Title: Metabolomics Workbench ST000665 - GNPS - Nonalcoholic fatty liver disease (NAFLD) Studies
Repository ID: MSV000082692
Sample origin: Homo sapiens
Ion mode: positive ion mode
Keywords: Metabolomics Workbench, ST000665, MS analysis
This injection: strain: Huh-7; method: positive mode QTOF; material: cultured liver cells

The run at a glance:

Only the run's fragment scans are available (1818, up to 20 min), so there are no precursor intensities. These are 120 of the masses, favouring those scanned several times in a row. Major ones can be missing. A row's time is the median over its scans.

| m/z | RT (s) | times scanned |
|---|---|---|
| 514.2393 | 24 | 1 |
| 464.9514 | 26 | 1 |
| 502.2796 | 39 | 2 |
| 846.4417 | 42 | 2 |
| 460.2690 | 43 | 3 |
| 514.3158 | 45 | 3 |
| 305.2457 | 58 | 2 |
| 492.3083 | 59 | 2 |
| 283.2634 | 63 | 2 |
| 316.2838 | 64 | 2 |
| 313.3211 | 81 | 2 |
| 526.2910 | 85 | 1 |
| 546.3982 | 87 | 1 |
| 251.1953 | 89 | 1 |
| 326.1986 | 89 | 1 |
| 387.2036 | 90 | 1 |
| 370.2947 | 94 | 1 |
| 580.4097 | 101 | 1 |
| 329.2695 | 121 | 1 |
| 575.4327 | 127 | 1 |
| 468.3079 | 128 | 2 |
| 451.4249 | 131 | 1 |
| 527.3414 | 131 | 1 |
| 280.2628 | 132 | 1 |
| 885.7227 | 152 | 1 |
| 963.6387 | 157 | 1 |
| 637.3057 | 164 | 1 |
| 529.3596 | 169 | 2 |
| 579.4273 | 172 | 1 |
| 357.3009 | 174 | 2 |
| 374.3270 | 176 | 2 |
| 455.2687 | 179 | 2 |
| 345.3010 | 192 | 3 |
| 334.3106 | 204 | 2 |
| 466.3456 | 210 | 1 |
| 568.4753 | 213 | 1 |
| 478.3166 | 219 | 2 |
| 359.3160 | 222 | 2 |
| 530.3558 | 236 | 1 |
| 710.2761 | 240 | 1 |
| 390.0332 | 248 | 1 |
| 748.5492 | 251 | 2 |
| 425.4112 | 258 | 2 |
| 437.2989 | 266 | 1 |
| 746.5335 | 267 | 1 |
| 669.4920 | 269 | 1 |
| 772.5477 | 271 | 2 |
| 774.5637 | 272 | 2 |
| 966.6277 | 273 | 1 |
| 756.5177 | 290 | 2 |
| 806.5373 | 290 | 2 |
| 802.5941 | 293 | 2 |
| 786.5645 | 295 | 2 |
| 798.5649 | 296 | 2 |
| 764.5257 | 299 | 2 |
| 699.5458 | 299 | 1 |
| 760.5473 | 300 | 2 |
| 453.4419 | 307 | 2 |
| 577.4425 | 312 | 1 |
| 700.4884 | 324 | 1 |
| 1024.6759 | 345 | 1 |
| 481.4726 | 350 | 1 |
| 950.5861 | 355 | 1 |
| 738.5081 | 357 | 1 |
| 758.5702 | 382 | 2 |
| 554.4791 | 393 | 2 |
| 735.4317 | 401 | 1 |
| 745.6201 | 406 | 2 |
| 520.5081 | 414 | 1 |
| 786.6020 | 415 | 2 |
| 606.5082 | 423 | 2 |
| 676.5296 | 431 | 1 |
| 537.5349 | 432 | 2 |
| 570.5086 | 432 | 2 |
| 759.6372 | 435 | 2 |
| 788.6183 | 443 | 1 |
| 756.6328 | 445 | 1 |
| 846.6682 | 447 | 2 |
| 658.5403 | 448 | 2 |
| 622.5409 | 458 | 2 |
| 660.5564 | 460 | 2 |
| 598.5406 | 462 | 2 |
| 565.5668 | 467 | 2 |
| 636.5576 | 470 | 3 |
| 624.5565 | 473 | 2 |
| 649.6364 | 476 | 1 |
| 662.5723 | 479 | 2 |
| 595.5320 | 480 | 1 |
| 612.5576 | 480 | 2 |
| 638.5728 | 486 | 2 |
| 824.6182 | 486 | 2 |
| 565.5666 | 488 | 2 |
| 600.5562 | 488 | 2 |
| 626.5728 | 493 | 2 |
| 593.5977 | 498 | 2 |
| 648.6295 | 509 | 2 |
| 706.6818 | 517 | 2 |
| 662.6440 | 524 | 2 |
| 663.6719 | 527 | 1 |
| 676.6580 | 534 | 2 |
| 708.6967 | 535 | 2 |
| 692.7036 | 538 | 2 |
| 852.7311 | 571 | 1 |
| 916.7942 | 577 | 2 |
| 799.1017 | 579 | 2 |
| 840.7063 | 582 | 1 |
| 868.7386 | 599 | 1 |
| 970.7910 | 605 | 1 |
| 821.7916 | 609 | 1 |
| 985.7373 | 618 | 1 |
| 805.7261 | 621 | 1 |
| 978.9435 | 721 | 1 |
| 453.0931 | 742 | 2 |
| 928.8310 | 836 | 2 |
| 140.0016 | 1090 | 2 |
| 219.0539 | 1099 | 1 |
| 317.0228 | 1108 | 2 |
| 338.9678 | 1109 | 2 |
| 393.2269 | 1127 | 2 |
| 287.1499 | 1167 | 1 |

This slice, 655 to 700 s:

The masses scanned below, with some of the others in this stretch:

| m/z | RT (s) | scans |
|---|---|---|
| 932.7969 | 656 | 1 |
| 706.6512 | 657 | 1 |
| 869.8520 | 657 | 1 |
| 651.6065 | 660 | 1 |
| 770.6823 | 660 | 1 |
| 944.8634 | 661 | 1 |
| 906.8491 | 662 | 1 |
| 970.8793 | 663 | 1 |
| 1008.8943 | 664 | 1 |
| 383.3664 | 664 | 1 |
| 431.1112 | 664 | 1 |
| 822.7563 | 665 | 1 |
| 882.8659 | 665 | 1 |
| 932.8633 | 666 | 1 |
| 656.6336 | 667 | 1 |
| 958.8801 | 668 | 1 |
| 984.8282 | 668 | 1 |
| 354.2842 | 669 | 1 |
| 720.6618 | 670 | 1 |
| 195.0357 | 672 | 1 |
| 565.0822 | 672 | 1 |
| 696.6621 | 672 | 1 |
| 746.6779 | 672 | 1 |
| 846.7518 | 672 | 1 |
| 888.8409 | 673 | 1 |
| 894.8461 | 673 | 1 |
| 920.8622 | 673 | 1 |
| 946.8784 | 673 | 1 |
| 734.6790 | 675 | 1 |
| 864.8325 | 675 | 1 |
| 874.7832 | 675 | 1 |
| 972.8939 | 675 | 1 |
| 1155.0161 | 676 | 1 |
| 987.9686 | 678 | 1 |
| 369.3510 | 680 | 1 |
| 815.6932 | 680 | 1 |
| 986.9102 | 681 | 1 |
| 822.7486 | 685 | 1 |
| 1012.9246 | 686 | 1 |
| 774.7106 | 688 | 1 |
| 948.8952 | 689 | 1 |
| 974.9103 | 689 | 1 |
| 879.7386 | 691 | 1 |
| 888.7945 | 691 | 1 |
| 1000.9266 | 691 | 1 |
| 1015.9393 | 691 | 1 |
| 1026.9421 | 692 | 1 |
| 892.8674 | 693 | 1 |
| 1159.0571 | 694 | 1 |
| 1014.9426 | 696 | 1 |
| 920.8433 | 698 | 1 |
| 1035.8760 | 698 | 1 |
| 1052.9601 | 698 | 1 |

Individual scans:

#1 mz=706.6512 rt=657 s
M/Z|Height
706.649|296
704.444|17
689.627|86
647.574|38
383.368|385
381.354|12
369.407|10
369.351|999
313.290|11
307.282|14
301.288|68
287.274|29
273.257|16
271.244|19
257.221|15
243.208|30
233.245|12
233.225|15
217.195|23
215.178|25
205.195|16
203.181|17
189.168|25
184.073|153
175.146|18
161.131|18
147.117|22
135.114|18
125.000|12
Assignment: cholesteryl ester; CE 21:3; C48H80O2; [M+NH4]+.
Peak assignments: 301.288 C22H37+; 369.351 C27H45+; 383.368 C28H47+; 689.627 C48H81O2+ (loss of NH3); 706.649 precursor

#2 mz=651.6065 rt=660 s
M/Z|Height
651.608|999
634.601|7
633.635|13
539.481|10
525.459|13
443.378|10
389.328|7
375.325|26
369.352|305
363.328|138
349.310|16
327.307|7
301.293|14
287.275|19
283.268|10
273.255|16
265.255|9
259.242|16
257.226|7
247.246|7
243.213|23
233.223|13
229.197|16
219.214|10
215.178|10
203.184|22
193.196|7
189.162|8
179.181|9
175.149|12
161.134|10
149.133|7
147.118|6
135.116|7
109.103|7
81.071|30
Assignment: Tentatively the lipid CE 18:1 (C45H78O2, [M+H]+).
Peak assignments: 81.071 C6H9+; 175.149 C13H19+; 229.197 C17H25+; 259.242 C19H31+; 287.275 C21H35+; 349.310 C23H41O2+; 363.328 C24H43O2+; 369.352 C27H45+; 375.325 C25H43O2+; 651.608 precursor

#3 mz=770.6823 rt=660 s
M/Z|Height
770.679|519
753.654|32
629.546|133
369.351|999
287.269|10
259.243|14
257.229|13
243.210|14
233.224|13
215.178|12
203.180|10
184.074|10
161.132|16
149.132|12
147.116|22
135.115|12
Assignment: Tentatively the lipid CE 26:6 (C53H84O2, [M+NH4]+).
Peak assignments: 369.351 C27H45+; 770.679 precursor

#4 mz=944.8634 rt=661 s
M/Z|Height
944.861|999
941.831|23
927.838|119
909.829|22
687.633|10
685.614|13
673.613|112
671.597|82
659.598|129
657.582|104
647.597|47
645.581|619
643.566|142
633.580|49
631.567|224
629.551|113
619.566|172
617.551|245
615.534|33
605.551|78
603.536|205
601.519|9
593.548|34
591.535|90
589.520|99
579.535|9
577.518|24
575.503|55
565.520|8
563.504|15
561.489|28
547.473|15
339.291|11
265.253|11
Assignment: Lipid: TG 57:3 (C60H110O6, [M+NH4]+).
Peak assignments: 561.489 C36H65O4+; 575.503 C37H67O4+; 589.520 C38H69O4+; 591.535 C38H71O4+; 593.548 C38H73O4+; 603.536 C39H71O4+; 605.551 C39H73O4+; 615.534 C40H71O4+; 617.551 C40H73O4+; 619.566 C40H75O4+; 629.551 C41H73O4+; 631.567 C41H75O4+; 633.580 C41H77O4+; 643.566 C42H75O4+; 645.581 C42H77O4+; 647.597 C42H79O4+; 657.582 C43H77O4+; 659.598 C43H79O4+; 671.597 C44H79O4+; 673.613 C44H81O4+; 927.838 C60H111O6+ (loss of NH3); 944.861 precursor

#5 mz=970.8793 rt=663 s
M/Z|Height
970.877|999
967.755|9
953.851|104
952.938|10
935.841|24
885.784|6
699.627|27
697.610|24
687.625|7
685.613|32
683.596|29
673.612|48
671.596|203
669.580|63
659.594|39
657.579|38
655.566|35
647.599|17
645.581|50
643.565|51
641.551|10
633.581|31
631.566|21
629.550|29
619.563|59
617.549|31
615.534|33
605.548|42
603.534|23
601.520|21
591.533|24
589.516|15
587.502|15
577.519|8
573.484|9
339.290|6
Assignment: triacylglycerol; TG 59:4; C62H112O6; [M+NH4]+.
Peak assignments: 587.502 C38H67O4+; 591.533 C38H71O4+; 601.520 C39H69O4+; 603.534 C39H71O4+; 615.534 C40H71O4+; 617.549 C40H73O4+; 629.550 C41H73O4+; 631.566 C41H75O4+; 633.581 C41H77O4+; 641.551 C42H73O4+; 643.565 C42H75O4+; 645.581 C42H77O4+; 647.599 C42H79O4+; 655.566 C43H75O4+; 657.579 C43H77O4+; 669.580 C44H77O4+; 671.596 C44H79O4+; 673.612 C44H81O4+; 683.596 C45H79O4+; 685.613 C45H81O4+; 697.610 C46H81O4+; 699.627 C46H83O4+; 935.841 C62H111O5+ (loss of H2O + NH3); 953.851 C62H113O6+ (loss of NH3); 970.877 precursor

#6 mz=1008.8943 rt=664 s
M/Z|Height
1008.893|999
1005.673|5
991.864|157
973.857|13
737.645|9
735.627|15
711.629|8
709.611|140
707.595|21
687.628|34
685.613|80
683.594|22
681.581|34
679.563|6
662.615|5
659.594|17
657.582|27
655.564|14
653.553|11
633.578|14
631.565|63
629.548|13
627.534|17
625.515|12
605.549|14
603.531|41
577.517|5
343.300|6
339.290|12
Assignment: Composition C65H118NO6+; not identified further. Likely class: Glycerolipids.
Peak assignments: 339.290 C21H39O3+; 605.549 C39H73O4+; 627.534 C41H71O4+; 631.565 C41H75O4+; 653.553 C43H73O4+; 655.564 C43H75O4+; 657.582 C43H77O4+; 681.581 C45H77O4+; 685.613 C45H81O4+; 687.628 C45H83O4+; 707.595 C47H79O4+; 709.611 C47H81O4+; 711.629 C47H83O4+; 735.627 C49H83O4+; 737.645 C49H85O4+; 973.857 C65H113O5+ (loss of H2O + NH3); 1008.893 precursor

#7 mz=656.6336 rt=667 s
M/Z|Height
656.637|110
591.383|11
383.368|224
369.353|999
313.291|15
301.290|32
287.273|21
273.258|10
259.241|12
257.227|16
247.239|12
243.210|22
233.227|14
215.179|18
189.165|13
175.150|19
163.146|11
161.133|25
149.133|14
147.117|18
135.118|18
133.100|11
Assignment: Lipid: CE 17:0 (C44H78O2, [M+NH4]+). Branching and the place of the chain on the backbone are not determined.
Peak assignments: 369.353 C27H45+; 383.368 C28H47+; 656.637 precursor

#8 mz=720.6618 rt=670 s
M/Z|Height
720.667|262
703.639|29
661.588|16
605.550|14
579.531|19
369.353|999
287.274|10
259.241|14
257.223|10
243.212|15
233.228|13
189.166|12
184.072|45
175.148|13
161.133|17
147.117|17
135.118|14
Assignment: Lipid: CE 22:3 (C49H82O2, [M+NH4]+).
Peak assignments: 369.353 C27H45+; 720.667 precursor

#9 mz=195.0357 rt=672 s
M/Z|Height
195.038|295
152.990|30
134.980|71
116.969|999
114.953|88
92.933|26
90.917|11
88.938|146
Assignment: Reads as inorganic or metal-containing ion.

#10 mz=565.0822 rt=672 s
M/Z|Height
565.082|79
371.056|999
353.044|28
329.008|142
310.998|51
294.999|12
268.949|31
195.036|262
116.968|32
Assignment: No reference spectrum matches. Ranked ion formulas (unconfirmed): C27H22N2O8PS+, score 0.10.

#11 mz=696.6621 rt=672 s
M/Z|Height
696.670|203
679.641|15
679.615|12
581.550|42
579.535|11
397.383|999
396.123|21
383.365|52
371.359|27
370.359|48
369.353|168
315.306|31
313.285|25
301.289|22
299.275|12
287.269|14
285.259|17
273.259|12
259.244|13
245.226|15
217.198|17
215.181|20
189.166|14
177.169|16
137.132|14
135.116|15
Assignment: [M+NH4]+ of C47H82O2: SE 29:1/18:1, CCCCCCCCC=CCCCCCCCC(=O)OC1CCC2(C)C(=CCC3C2CCC2(C)C(C(C)CCC(CC)C(C)C)CCC32)C1, or an isomer much like it. Likely class: Steroids and steroid derivatives.
Ranked candidates for C47H82O2 [M+NH4]+: SE 29:1/18:1, CCCCCCCCC=CCCCCCCCC(=O)OC1CCC2(C)C(=CCC3C2CCC2(C)C(C(C)CCC(CC)C(C)C)CCC32)C1, p=0.27; other, p=0.73
Peak assignments: 369.353 C27H45+; 397.383 C29H49+; 696.670 precursor

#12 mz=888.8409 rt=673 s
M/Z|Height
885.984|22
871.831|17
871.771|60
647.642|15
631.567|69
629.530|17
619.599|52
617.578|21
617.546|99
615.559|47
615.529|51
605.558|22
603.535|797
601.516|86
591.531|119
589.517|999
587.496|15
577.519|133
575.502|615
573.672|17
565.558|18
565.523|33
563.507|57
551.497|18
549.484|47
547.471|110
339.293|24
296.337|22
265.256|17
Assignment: Composition C57H110NO5+; not identified further. Likely class: Glycerolipids.
Peak assignments: 547.471 C35H63O4+; 563.507 C36H67O4+; 575.502 C37H67O4+; 577.519 C37H69O4+; 603.535 C39H71O4+; 631.567 C41H75O4+

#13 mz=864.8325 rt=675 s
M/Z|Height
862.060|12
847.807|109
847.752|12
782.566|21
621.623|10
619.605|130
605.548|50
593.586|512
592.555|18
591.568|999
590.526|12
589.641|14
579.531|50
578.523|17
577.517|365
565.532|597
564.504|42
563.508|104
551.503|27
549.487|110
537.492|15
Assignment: Composition C55H110NO5+; not identified further. This scan alone may not settle the call.

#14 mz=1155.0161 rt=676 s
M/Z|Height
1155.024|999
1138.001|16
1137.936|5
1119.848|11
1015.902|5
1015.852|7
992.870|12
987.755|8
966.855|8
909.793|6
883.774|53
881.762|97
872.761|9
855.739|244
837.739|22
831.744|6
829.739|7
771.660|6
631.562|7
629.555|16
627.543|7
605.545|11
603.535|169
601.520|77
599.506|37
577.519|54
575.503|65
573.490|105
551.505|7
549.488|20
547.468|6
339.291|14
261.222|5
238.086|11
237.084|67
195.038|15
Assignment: Best ion formula, uncertain: C73H136NO8+.

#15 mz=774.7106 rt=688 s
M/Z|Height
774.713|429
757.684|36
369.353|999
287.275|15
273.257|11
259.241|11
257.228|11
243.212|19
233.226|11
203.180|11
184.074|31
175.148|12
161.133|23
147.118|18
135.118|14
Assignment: Tentatively the lipid CE 26:4 (C53H88O2, [M+NH4]+).
Peak assignments: 369.353 C27H45+; 774.713 precursor

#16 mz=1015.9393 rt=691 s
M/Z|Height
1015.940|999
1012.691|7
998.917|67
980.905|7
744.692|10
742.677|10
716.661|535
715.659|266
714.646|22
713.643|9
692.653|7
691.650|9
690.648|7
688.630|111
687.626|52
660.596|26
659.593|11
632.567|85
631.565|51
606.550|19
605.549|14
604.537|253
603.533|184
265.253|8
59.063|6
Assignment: Best ion formula, uncertain: C65H124NO6+. The selected precursor is its M+1 isotope peak.

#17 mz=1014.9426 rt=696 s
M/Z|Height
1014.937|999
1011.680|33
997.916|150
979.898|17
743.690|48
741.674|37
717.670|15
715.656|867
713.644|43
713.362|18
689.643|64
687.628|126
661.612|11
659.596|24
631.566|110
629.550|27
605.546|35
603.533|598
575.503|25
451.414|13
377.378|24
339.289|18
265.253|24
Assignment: [M+NH4]+ of TG 62:3, C65H120O6 (rule-based lipid annotation). Only the total of carbons and double bonds is known.
Peak assignments: 603.533 C39H71O4+; 631.566 C41H75O4+; 687.628 C45H83O4+; 689.643 C45H85O4+; 713.644 C47H85O4+; 741.674 C49H89O4+; 743.690 C49H91O4+; 997.916 C65H121O6+ (loss of NH3); 1014.937 precursor

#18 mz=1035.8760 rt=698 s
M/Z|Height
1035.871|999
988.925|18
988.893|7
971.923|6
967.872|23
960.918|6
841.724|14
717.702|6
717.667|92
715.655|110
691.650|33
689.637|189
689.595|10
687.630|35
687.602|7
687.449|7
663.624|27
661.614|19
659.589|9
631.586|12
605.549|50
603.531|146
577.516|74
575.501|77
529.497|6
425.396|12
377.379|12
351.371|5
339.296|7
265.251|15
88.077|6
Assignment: Comes out with scan 17, and the two masses fit one molecule, C65H120O6, as [M+NH4]+ there and [M+K]+ here. So this ion is probably C65H120KO6+.
Peak assignments: 377.379 C26H49O+; 575.501 C39H68K+; 577.516 C39H70K+; 603.531 C41H72K+; 605.549 C39H73O4+; 631.586 C38H79O6+; 659.589 C45H80K+; 661.614 C43H81O4+; 663.624 C45H84K+; 687.630 C45H83O4+; 689.637 C47H86K+; 691.650 C47H88K+; 715.655 C49H88K+; 717.667 C49H90K+; 967.872 C63H115O6+ (loss of C2H5K); 1035.871 precursor

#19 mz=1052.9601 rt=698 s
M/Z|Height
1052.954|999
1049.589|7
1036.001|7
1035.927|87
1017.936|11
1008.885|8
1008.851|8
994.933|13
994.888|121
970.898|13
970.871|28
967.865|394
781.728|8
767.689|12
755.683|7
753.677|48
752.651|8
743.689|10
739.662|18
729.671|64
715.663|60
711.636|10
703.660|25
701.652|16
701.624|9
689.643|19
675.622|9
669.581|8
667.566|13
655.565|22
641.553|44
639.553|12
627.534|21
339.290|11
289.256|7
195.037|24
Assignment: Best ion formula, uncertain: C68H126NO6+.
Peak assignments: 627.534 C41H71O4+; 641.553 C42H73O4+; 655.565 C43H75O4+; 689.643 C45H85O4+; 703.660 C46H87O4+; 715.663 C47H87O4+; 739.662 C49H87O4+; 753.677 C50H89O4+; 967.865 C62H113NO6+•; 994.888 C64H116NO6+ (loss of C4H10); 1052.954 precursor

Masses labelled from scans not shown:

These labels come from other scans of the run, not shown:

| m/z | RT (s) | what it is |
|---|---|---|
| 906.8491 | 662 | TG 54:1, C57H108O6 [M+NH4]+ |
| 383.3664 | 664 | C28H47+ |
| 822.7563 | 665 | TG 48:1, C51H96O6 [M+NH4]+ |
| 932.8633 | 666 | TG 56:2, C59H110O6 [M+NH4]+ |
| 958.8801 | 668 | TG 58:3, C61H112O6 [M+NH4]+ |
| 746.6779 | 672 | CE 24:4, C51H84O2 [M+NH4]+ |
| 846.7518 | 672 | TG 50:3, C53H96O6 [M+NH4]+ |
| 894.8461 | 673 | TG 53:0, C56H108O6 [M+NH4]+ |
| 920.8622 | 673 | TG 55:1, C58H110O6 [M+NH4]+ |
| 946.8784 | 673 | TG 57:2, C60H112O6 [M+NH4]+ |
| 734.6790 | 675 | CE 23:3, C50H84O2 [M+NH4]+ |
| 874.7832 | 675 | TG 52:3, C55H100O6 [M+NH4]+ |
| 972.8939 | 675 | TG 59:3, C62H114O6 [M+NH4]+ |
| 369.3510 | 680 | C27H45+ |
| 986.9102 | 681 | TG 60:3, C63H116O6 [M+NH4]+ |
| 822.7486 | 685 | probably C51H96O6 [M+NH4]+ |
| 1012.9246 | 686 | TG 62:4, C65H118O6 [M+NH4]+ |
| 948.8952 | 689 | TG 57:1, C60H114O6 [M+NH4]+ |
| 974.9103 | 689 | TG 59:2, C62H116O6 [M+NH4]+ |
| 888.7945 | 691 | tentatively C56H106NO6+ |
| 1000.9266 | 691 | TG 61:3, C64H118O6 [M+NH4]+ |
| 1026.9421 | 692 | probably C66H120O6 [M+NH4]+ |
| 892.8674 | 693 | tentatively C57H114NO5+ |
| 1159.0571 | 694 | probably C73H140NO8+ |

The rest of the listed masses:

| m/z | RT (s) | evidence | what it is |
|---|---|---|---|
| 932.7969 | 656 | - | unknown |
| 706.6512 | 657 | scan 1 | CE 21:3, C48H80O2 [M+NH4]+ |
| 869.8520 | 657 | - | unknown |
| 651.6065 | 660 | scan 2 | tentatively CE 18:1, C45H78O2 [M+H]+ |
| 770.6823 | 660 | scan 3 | tentatively CE 26:6, C53H84O2 [M+NH4]+ |
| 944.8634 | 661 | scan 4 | TG 57:3, C60H110O6 [M+NH4]+ |
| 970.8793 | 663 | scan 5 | TG 59:4, C62H112O6 [M+NH4]+ |
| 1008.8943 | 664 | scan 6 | C65H118NO6+ |
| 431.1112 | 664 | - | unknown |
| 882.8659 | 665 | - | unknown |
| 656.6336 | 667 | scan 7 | CE 17:0, C44H78O2 [M+NH4]+ |
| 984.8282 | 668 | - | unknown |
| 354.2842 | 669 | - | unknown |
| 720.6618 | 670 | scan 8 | CE 22:3, C49H82O2 [M+NH4]+ |
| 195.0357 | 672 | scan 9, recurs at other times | probably an inorganic or metal-containing ion (perhaps background, or a peak's tail) |
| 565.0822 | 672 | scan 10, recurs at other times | unknown (perhaps background, or a peak's tail) |
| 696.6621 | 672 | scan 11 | SE 29:1/18:1 or an isomer, C47H82O2 [M+NH4]+ |
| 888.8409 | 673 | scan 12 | C57H110NO5+ |
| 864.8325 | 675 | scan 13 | probably C55H110NO5+ |
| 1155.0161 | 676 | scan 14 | tentatively C73H136NO8+ |
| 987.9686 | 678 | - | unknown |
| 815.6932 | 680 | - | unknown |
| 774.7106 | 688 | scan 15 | tentatively CE 26:4, C53H88O2 [M+NH4]+ |
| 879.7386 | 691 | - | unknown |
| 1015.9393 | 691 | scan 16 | perhaps an isotope peak of C65H124NO6+ |
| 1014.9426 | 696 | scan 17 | TG 62:3, C65H120O6 [M+NH4]+ |
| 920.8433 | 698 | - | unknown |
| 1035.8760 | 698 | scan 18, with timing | probably [M+K]+ of the molecule that gives 1014.9426 (TG 62:3) |
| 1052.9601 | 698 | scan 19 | tentatively C68H126NO6+ |

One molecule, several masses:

- At 696 s, 2 masses probably come from one molecule, TG 62:3 (C65H120O6): 1014.9426 [M+NH4]+ and 1035.8760 [M+K]+.